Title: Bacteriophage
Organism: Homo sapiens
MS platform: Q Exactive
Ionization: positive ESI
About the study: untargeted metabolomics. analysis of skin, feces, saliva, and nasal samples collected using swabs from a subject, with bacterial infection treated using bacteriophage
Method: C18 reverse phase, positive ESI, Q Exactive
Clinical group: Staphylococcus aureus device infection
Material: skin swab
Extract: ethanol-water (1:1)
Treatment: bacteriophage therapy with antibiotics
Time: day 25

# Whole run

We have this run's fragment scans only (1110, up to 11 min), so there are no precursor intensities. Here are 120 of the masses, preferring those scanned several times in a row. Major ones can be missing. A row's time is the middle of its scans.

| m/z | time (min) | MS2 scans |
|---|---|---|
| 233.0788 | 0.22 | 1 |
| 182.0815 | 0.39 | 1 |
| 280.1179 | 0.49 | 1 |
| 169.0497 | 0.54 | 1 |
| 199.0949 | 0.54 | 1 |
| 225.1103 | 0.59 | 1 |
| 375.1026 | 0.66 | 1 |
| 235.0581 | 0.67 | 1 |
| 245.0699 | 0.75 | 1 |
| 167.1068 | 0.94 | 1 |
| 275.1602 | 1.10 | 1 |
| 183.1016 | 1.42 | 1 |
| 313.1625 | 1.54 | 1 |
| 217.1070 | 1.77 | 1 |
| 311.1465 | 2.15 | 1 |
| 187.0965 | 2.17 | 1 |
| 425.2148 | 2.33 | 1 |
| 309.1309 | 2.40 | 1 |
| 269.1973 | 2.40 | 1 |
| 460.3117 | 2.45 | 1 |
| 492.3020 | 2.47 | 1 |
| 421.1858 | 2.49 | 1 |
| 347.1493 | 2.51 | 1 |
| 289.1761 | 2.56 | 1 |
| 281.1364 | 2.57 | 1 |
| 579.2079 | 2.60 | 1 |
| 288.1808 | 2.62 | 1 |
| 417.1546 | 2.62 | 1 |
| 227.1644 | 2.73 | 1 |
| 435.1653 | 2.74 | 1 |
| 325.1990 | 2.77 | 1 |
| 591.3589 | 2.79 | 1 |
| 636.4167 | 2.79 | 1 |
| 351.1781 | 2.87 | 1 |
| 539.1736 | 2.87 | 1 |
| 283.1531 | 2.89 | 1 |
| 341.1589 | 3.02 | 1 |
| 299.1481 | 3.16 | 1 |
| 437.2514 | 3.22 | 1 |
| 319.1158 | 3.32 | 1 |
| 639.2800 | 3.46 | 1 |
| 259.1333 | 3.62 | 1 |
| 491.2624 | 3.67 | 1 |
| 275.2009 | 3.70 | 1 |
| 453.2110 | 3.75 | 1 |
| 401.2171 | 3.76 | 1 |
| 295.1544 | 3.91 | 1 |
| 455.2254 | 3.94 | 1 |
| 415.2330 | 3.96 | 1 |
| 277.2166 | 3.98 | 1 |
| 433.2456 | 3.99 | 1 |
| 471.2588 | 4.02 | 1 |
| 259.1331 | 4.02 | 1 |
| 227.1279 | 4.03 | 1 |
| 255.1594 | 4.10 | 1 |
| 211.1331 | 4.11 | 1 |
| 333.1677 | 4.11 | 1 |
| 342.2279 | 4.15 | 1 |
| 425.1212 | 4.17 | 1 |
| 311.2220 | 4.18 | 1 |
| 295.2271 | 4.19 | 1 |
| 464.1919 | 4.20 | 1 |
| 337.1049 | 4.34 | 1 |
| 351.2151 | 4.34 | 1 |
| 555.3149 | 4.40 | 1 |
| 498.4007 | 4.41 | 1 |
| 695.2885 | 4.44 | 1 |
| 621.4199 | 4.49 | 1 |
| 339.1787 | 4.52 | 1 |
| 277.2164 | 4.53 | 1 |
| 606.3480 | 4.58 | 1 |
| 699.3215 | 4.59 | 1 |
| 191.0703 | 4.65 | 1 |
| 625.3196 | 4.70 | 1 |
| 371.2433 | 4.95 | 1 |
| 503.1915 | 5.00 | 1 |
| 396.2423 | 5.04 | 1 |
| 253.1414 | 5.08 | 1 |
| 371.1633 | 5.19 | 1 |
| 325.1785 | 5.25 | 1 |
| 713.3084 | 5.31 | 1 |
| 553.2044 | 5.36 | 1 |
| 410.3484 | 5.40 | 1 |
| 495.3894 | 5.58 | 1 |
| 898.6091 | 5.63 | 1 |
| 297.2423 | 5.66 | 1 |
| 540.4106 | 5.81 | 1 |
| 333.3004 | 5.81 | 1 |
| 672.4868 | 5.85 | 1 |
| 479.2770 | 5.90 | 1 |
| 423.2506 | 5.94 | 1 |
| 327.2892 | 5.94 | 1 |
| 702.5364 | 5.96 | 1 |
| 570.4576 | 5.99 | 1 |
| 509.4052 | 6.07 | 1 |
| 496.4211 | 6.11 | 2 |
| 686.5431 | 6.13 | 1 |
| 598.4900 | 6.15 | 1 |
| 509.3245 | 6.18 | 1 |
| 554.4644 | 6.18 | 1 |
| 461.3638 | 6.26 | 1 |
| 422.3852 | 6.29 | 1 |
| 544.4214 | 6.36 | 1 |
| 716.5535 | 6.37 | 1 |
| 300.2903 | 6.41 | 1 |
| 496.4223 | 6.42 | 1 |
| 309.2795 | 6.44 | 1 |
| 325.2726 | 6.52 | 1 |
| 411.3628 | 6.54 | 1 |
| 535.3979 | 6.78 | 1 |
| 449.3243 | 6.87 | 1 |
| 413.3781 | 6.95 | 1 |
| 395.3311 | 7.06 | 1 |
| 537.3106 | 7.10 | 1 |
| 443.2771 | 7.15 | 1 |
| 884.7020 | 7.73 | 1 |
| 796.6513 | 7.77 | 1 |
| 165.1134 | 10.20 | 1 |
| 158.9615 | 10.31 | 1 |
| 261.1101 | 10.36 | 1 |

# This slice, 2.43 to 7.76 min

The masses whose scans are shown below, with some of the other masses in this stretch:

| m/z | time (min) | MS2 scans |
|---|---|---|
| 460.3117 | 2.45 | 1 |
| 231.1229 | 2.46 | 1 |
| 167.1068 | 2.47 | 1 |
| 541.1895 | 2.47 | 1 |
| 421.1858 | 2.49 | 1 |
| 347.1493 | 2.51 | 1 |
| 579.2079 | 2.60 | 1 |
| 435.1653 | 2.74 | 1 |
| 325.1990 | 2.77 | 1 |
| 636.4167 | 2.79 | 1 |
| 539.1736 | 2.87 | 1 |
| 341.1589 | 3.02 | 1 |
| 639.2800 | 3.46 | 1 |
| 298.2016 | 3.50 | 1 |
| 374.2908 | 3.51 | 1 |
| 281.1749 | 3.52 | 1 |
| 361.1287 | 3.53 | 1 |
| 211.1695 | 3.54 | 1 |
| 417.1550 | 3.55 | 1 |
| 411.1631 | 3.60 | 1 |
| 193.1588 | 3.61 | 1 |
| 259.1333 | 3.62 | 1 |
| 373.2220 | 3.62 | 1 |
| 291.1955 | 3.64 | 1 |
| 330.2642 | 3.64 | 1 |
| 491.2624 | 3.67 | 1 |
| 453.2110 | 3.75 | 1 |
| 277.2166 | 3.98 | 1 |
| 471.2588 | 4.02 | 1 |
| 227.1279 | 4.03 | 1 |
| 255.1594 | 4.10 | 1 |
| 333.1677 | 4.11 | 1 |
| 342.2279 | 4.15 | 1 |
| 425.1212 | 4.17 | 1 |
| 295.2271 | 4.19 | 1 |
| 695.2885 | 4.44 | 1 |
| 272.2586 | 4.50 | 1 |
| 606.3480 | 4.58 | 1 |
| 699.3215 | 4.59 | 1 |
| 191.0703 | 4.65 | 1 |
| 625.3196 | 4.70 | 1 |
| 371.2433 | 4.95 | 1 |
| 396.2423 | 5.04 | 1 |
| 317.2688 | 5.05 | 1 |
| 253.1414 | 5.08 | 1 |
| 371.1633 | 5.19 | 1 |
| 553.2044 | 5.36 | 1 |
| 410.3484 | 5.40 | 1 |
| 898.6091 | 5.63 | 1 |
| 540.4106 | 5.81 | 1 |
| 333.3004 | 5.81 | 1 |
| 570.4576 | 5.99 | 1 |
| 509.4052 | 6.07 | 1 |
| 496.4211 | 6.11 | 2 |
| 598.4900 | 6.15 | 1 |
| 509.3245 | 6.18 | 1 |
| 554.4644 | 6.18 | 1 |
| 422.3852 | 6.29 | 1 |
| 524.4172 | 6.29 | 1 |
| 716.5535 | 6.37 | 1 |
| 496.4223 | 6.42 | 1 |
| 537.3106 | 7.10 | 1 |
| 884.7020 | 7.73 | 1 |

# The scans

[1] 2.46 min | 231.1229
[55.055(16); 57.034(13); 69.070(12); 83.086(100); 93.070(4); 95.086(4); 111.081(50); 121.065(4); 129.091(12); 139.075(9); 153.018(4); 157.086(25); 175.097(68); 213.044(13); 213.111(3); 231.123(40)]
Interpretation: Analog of Suberyl glycine (O=C(O)CCCCCCC(=O)NCC(=O)O); mass difference -0.9952, +CH -N. 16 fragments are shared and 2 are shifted. Formula C11H18O5, [M+H]+. The scaffold is a hypothesis.
Assigned peaks: 231.123: C11H19O5+ precursor; 175.097: C8H15O4+ (loss of C3H4O); 157.086: C8H13O3+ (loss of C3H6O2); 139.075: C8H11O2+ (loss of C3H8O3); 129.091: C7H13O2+; 121.065: C8H9O+; 111.081: C7H11O+; 95.086: C7H11+; 93.070: C7H9+; 83.086: C6H11+; 69.070: C5H9+; 55.055: C4H7+

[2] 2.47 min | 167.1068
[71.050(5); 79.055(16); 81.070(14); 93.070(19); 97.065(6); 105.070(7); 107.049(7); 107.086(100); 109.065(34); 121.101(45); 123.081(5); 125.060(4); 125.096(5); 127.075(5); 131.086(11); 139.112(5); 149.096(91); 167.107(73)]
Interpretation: Ion formula C10H15O2+; adduct and structure open.
Assigned peaks: 167.107: C10H15O2+ precursor; 149.096: C10H13O+ (loss of H2O); 139.112: C9H15O+ (loss of CO); 131.086: C10H11+ (loss of 2 H2O); 127.075: C7H11O2+ (loss of C3H4); 125.096: C8H13O+ (loss of C2H2O); 125.060: C7H9O2+ (loss of C3H6); 123.081: C8H11O+ (loss of C2H4O); 121.101: C9H13+ (loss of CH2O2); 109.065: C7H9O+ (loss of C3H6O); 107.086: C8H11+ (loss of C2H4O2); 107.049: C7H7O+ (loss of C3H8O); 105.070: C8H9+ (loss of C2H6O2); 97.065: C6H9O+ (loss of C4H6O); 93.070: C7H9+ (loss of C3H6O2); 81.070: C6H9+ (loss of C4H6O2); 79.055: C6H7+ (loss of C4H8O2); 71.050: C4H7O+ (loss of C6H8O)

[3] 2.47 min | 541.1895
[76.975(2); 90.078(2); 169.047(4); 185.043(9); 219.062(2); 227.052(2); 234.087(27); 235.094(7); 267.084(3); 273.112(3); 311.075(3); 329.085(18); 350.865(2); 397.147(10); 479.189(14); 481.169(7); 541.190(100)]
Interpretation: Ion C23H34NaO13+, likely [M+Na]+ of C23H34O13; structure open.
Assigned peaks: 541.190: C23H34NaO13+ precursor; 481.169: C21H30NaO11+ (loss of C2H4O2); 479.189: C22H32NaO10+ (loss of CH2O3); 397.147: C17H26NaO9+; 329.085: C12H18NaO9+; 311.075: C12H16NaO8+; 273.112: C16H17O4+; 267.084: C11H16NaO6+; 235.094: C11H16NaO4+; 234.087: C11H15NaO4+•; 219.062: C10H12NaO4+; 185.043: C6H10NaO5+; 169.047: C6H10NaO4+
Structure candidates for C23H34O13 [M+Na]+, most likely first: COc1cc(CCCO)cc(OC)c1OC1OC(COC(=O)CC(C)(O)CC(=O)O)C(O)C(O)C1O (in silico) 0.21; something else 0.79

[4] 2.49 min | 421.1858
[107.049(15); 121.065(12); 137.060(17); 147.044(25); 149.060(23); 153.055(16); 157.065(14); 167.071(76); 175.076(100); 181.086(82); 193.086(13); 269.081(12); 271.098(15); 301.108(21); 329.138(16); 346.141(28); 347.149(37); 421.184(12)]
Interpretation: Ion C22H29O8+, likely [M+H]+ of C22H28O8; structure open.
Assigned peaks: 421.184: C22H29O8+ precursor; 347.149: C19H23O6+ (loss of C3H6O2); 346.141: C19H22O6+•; 329.138: C19H21O5+ (loss of C3H8O3); 301.108: C17H17O5+; 271.098: C16H15O4+; 193.086: C11H13O3+; 181.086: C10H13O3+; 175.076: C11H11O2+; 167.071: C9H11O3+; 157.065: C11H9O+; 153.055: C8H9O3+; 149.060: C9H9O2+; 147.044: C9H7O2+; 137.060: C8H9O2+; 121.065: C8H9O+; 107.049: C7H7O+

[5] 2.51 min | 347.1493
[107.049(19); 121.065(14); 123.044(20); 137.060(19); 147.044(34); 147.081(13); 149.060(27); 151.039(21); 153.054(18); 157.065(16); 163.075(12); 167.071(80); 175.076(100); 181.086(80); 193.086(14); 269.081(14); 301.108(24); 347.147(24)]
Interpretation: Ion formula C19H23O6+; adduct and structure open.
Assigned peaks: 347.147: C19H23O6+ precursor; 301.108: C17H17O5+ (loss of C2H6O); 269.081: C16H13O4+; 193.086: C11H13O3+; 181.086: C10H13O3+; 175.076: C11H11O2+; 167.071: C9H11O3+; 163.075: C10H11O2+; 157.065: C11H9O+; 153.054: C8H9O3+; 151.039: C8H7O3+; 149.060: C9H9O2+; 147.081: C10H11O+; 147.044: C9H7O2+; 137.060: C8H9O2+; 123.044: C7H7O2+; 121.065: C8H9O+; 107.049: C7H7O+

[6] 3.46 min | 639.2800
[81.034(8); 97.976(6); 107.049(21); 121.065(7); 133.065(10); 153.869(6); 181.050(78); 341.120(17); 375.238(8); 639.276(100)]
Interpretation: Ion formula probably C33H44NaO11+. This ion alone may not settle the call.
Assigned peaks: 639.276: C33H44NaO11+ precursor; 375.238: C19H35O7+; 341.120: C14H22NaO8+; 181.050: C9H9O4+; 133.065: C9H9O+; 121.065: C8H9O+; 107.049: C7H7O+; 81.034: C5H5O+

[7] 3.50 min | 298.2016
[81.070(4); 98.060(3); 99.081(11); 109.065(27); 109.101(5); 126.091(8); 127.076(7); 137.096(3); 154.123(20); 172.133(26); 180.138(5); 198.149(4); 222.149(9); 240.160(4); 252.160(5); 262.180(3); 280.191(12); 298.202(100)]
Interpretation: Ion formula C16H28NO4+; adduct and structure open.
Assigned peaks: 298.202: C16H28NO4+ precursor; 280.191: C16H26NO3+ (loss of H2O); 262.180: C16H24NO2+ (loss of 2 H2O); 252.160: C14H22NO3+ (loss of C2H6O); 240.160: C13H22NO3+ (loss of C3H6O); 222.149: C13H20NO2+ (loss of C3H8O2); 198.149: C11H20NO2+; 180.138: C11H18NO+; 172.133: C9H18NO2+; 154.123: C9H16NO+; 137.096: C9H13O+; 127.076: C7H11O2+; 126.091: C7H12NO+; 109.101: C8H13+; 109.065: C7H9O+; 99.081: C6H11O+; 98.060: C5H8NO+; 81.070: C6H9+

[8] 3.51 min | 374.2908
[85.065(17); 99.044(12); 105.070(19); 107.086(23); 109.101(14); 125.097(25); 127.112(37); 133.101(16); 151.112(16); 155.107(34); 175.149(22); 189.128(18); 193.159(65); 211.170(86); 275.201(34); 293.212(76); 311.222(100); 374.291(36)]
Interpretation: The ion is best explained as C20H40NO5+.
Assigned peaks: 374.291: C20H40NO5+ precursor; 311.222: C18H31O4+; 293.212: C18H29O3+; 275.201: C18H27O2+; 211.170: C13H23O2+; 193.159: C13H21O+; 189.128: C13H17O+; 175.149: C13H19+; 155.107: C9H15O2+; 151.112: C10H15O+; 133.101: C10H13+; 127.112: C8H15O+; 125.097: C8H13O+; 109.101: C8H13+; 107.086: C8H11+; 105.070: C8H9+; 99.044: C5H7O2+; 85.065: C5H9O+

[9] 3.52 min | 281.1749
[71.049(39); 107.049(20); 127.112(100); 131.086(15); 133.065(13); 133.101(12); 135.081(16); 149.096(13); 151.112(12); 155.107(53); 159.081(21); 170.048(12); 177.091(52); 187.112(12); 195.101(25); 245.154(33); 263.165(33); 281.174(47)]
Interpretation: Ion formula C16H25O4+; adduct and structure open.
Assigned peaks: 281.174: C16H25O4+ precursor; 263.165: C16H23O3+ (loss of H2O); 245.154: C16H21O2+ (loss of 2 H2O); 195.101: C11H15O3+ (loss of C5H10O); 187.112: C13H15O+; 177.091: C11H13O2+; 155.107: C9H15O2+; 151.112: C10H15O+; 149.096: C10H13O+; 135.081: C9H11O+; 133.101: C10H13+; 133.065: C9H9O+; 131.086: C10H11+; 127.112: C8H15O+; 107.049: C7H7O+; 71.049: C4H7O+

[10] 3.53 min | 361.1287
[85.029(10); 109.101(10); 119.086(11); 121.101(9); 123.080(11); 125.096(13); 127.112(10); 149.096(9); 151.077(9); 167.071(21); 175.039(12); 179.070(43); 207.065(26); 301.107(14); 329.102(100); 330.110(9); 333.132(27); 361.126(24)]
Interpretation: Ion C19H21O7+, likely [M+H]+ of C19H20O7; structure open.
Assigned peaks: 361.126: C19H21O7+ precursor; 329.102: C18H17O6+ (loss of CH4O); 301.107: C17H17O5+ (loss of C2H4O2); 207.065: C11H11O4+; 179.070: C10H11O3+; 175.039: C10H7O3+; 167.071: C9H11O3+; 151.077: C9H11O2+; 149.096: C10H13O+; 127.112: C8H15O+; 125.096: C8H13O+; 123.080: C8H11O+; 121.101: C9H13+; 119.086: C9H11+; 109.101: C8H13+; 85.029: C4H5O2+

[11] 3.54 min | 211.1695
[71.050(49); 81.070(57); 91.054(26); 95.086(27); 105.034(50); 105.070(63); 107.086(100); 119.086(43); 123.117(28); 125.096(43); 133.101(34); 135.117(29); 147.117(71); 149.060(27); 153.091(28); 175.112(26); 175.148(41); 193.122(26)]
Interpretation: Ion formula C13H23O2+; adduct and structure open.
Assigned peaks: 175.148: C13H19+ (loss of 2 H2O); 153.091: C9H13O2+ (loss of C4H10); 147.117: C11H15+; 135.117: C10H15+ (loss of C3H8O2); 133.101: C10H13+; 125.096: C8H13O+ (loss of C5H10O); 123.117: C9H15+ (loss of C4H8O2); 107.086: C8H11+; 105.070: C8H9+; 95.086: C7H11+; 91.054: C7H7+; 81.070: C6H9+; 71.050: C4H7O+

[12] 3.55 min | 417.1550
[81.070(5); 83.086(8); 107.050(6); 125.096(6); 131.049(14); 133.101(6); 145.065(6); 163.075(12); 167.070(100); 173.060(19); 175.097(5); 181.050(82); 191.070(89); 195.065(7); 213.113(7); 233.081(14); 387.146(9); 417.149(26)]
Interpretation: Ion formula C22H25O8+; adduct and structure open. Likely class: Furanoid lignans.
Assigned peaks: 233.081: C13H13O4+; 213.113: C11H17O4+; 195.065: C10H11O4+; 191.070: C11H11O3+; 181.050: C9H9O4+; 175.097: C8H15O4+; 173.060: C11H9O2+; 167.070: C9H11O3+; 163.075: C10H11O2+; 145.065: C10H9O+; 133.101: C10H13+; 131.049: C9H7O+; 125.096: C8H13O+; 107.050: C7H7O+; 83.086: C6H11+; 81.070: C6H9+

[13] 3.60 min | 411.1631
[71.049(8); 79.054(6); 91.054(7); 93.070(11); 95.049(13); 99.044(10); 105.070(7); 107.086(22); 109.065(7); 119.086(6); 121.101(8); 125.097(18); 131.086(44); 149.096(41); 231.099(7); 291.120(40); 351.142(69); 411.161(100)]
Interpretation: Ion C18H28NaO9+, likely [M+Na]+ of C18H28O9; structure open.
Assigned peaks: 411.161: C18H28NaO9+ precursor; 351.142: C16H24NaO7+ (loss of C2H4O2); 291.120: C14H20NaO5+; 231.099: C12H16NaO3+; 149.096: C10H13O+; 131.086: C10H11+; 125.097: C8H13O+; 121.101: C9H13+; 119.086: C9H11+; 109.065: C7H9O+; 107.086: C8H11+; 105.070: C8H9+; 99.044: C5H7O2+; 95.049: C6H7O+; 93.070: C7H9+; 91.054: C7H7+; 79.054: C6H7+; 71.049: C4H7O+

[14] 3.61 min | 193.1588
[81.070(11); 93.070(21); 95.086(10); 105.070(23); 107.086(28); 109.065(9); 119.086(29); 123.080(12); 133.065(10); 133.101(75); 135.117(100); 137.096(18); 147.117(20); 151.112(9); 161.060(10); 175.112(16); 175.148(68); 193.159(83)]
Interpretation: Ion formula C13H21O+; adduct and structure open.
Assigned peaks: 193.159: C13H21O+ precursor; 175.148: C13H19+ (loss of H2O); 151.112: C10H15O+ (loss of C3H6); 147.117: C11H15+ (loss of C2H6O); 137.096: C9H13O+ (loss of C4H8); 135.117: C10H15+ (loss of C3H6O); 133.101: C10H13+ (loss of C3H8O); 123.080: C8H11O+ (loss of C5H10); 119.086: C9H11+ (loss of C4H10O); 109.065: C7H9O+ (loss of C6H12); 107.086: C8H11+ (loss of C5H10O); 105.070: C8H9+ (loss of C5H12O); 95.086: C7H11+ (loss of C6H10O); 93.070: C7H9+; 81.070: C6H9+

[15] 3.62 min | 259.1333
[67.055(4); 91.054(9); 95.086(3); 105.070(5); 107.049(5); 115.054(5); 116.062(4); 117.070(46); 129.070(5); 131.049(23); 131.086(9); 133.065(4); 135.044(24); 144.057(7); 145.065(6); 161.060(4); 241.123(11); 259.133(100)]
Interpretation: Ion formula C16H19O3+; adduct and structure open.
Assigned peaks: 259.133: C16H19O3+ precursor; 241.123: C16H17O2+ (loss of H2O); 161.060: C10H9O2+ (loss of C6H10O); 145.065: C10H9O+; 144.057: C10H8O+•; 135.044: C8H7O2+; 133.065: C9H9O+; 131.086: C10H11+; 131.049: C9H7O+; 129.070: C10H9+; 117.070: C9H9+; 115.054: C9H7+; 107.049: C7H7O+; 105.070: C8H9+; 95.086: C7H11+; 91.054: C7H7+; 67.055: C5H7+

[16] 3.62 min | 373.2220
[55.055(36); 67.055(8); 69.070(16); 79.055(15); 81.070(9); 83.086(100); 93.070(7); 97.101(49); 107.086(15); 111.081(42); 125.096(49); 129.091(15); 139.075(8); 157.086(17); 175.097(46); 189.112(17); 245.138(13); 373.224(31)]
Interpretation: Ion formula probably C19H33O7+.
Assigned peaks: 373.224: C19H33O7+ precursor; 245.138: C12H21O5+; 189.112: C9H17O4+; 175.097: C8H15O4+; 157.086: C8H13O3+; 139.075: C8H11O2+; 129.091: C7H13O2+; 125.096: C8H13O+; 111.081: C7H11O+; 107.086: C8H11+; 97.101: C7H13+; 93.070: C7H9+; 83.086: C6H11+; 81.070: C6H9+; 79.055: C6H7+; 69.070: C5H9+; 67.055: C5H7+; 55.055: C4H7+

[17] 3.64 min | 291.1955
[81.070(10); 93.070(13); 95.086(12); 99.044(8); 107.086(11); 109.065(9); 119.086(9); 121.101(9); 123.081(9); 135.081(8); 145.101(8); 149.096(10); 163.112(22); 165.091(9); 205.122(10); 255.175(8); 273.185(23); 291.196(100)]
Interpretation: Ion formula C18H27O3+; adduct and structure open.
Assigned peaks: 291.196: C18H27O3+ precursor; 273.185: C18H25O2+ (loss of H2O); 255.175: C18H23O+ (loss of 2 H2O); 205.122: C13H17O2+ (loss of C5H10O); 165.091: C10H13O2+; 163.112: C11H15O+; 149.096: C10H13O+; 145.101: C11H13+; 135.081: C9H11O+; 123.081: C8H11O+; 121.101: C9H13+; 119.086: C9H11+; 109.065: C7H9O+; 107.086: C8H11+; 99.044: C5H7O2+; 95.086: C7H11+; 93.070: C7H9+; 81.070: C6H9+

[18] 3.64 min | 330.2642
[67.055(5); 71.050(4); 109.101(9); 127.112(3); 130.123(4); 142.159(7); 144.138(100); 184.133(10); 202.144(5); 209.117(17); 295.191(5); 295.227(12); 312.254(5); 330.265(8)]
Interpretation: Ion formula probably C18H36NO4+.
Assigned peaks: 330.265: C18H36NO4+ precursor; 312.254: C18H34NO3+ (loss of H2O); 295.227: C18H31O3+ (loss of H2O + NH3); 202.144: C10H20NO3+; 184.133: C10H18NO2+; 144.138: C8H18NO+; 142.159: C9H20N+; 130.123: C7H16NO+; 109.101: C8H13+; 67.055: C5H7+

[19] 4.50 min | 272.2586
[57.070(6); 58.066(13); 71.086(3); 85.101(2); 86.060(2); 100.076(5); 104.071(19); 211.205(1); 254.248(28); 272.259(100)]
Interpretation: Tentatively 2-(Dodecyldimethylammonio)acetate, CCCCCCCCCCCC[N+](C)(C)CC(=O)[O-] or a related isomer (C16H33NO2, [M+H]+).
Assigned peaks: 272.259: C16H34NO2+ precursor; 254.248: C16H32NO+ (loss of H2O); 104.071: C4H10NO2+; 100.076: C5H10NO+; 86.060: C4H8NO+; 85.101: C6H13+; 71.086: C5H11+; 58.066: C3H8N+; 57.070: C4H9+

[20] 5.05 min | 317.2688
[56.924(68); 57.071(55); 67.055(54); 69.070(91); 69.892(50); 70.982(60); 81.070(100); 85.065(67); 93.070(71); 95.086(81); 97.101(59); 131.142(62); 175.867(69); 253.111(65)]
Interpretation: Ion C18H37O4+, likely [M+H]+ of C18H36O4; structure open.
Assigned peaks: 131.142: C8H19O+; 97.101: C7H13+; 95.086: C7H11+; 93.070: C7H9+; 85.065: C5H9O+; 81.070: C6H9+; 69.070: C5H9+; 67.055: C5H7+; 57.071: C4H9+

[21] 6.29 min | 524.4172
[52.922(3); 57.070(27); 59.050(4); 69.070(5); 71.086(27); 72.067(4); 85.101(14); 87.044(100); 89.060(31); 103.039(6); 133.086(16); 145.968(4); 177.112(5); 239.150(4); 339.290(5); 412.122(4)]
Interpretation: Small ions: 133.086 C6H13O3+, 103.039 C4H7O3+, 89.060 C4H9O2+, 87.044 C4H7O2+, 85.101 C6H13+, 71.086 C5H11+, 69.070 C5H9+, 57.070 C4H9+.

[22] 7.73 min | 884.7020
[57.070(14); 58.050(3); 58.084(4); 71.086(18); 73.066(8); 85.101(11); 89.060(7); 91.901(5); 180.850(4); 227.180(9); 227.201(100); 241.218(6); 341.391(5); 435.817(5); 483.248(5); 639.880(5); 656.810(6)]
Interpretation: Small ions: 89.060 C4H9O2+, 85.101 C6H13+, 71.086 C5H11+, 57.070 C4H9+.

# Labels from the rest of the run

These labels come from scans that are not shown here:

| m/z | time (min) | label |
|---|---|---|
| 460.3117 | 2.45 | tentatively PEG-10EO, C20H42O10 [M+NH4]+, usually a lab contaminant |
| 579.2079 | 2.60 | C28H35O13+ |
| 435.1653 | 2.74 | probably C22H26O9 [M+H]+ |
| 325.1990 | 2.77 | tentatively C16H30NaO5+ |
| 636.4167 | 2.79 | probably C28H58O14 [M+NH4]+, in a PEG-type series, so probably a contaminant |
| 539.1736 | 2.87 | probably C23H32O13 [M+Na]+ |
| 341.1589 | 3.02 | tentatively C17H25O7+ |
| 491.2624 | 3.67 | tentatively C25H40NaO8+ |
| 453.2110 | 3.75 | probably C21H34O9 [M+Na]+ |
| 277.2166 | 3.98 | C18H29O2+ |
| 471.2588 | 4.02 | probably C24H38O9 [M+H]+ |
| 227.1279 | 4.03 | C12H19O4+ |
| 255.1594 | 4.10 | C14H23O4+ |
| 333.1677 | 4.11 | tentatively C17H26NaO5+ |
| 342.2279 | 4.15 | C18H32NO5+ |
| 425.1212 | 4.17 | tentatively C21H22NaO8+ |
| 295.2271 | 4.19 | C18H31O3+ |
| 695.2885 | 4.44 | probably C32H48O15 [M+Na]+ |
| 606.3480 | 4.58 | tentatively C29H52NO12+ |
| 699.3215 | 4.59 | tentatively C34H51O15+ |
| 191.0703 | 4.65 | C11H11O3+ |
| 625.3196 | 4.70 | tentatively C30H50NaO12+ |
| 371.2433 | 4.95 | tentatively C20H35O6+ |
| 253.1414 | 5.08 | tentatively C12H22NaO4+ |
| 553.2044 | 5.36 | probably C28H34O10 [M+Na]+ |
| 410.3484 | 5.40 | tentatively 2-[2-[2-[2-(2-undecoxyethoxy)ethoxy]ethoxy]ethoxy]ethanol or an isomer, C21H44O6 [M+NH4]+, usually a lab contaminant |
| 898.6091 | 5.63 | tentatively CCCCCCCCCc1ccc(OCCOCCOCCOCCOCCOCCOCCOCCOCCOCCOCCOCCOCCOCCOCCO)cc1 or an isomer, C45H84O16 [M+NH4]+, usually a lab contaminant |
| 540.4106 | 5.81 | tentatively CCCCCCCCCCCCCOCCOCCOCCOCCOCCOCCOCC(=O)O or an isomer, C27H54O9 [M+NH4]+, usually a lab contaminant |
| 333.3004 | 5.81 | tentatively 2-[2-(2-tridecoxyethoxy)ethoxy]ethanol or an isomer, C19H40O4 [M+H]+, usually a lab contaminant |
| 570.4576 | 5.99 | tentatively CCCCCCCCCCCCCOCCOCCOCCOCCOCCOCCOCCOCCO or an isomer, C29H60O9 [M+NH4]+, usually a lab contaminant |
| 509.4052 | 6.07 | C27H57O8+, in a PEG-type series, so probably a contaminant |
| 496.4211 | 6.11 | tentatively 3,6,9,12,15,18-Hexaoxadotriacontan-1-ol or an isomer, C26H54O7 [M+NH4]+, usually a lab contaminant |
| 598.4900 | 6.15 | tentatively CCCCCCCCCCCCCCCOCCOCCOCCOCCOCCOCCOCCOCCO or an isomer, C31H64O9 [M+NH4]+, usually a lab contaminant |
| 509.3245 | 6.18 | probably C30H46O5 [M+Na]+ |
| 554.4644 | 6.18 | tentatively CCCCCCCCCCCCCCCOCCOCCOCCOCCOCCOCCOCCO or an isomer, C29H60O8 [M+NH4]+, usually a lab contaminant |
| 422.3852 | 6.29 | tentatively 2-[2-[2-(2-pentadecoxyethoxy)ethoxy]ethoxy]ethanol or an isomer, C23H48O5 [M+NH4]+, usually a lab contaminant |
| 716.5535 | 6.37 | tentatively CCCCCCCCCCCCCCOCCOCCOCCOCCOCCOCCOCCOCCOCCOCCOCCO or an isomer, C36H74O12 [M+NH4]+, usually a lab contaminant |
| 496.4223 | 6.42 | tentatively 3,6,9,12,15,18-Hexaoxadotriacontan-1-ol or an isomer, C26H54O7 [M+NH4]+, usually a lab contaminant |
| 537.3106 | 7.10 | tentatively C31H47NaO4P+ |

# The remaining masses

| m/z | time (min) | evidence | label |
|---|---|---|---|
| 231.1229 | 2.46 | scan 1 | probably C11H18O5 [M+H]+ |
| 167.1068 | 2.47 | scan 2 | C10H15O2+ |
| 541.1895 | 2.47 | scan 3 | probably C23H34O13 [M+Na]+ |
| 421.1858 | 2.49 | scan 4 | probably C22H28O8 [M+H]+ |
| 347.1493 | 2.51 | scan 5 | C19H23O6+ |
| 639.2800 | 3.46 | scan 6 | tentatively C33H44NaO11+ |
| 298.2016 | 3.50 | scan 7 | C16H28NO4+ |
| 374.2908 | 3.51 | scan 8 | C20H40NO5+ |
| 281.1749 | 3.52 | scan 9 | C16H25O4+ |
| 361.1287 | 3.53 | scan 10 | probably C19H20O7 [M+H]+ |
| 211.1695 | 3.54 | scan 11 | C13H23O2+ |
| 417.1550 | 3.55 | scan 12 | C22H25O8+ |
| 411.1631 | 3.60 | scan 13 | probably C18H28O9 [M+Na]+ |
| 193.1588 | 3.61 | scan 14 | C13H21O+ |
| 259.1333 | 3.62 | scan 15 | C16H19O3+ |
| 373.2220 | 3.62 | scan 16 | tentatively C19H33O7+ |
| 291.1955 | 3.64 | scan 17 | C18H27O3+ |
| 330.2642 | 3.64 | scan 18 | tentatively C18H36NO4+ |
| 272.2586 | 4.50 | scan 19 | tentatively 2-(Dodecyldimethylammonio)acetate or an isomer, C16H33NO2 [M+H]+, usually a lab contaminant |
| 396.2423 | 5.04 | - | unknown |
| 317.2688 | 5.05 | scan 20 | probably C18H36O4 [M+H]+ |
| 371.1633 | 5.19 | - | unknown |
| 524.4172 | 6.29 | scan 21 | unknown |
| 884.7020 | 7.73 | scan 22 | unknown |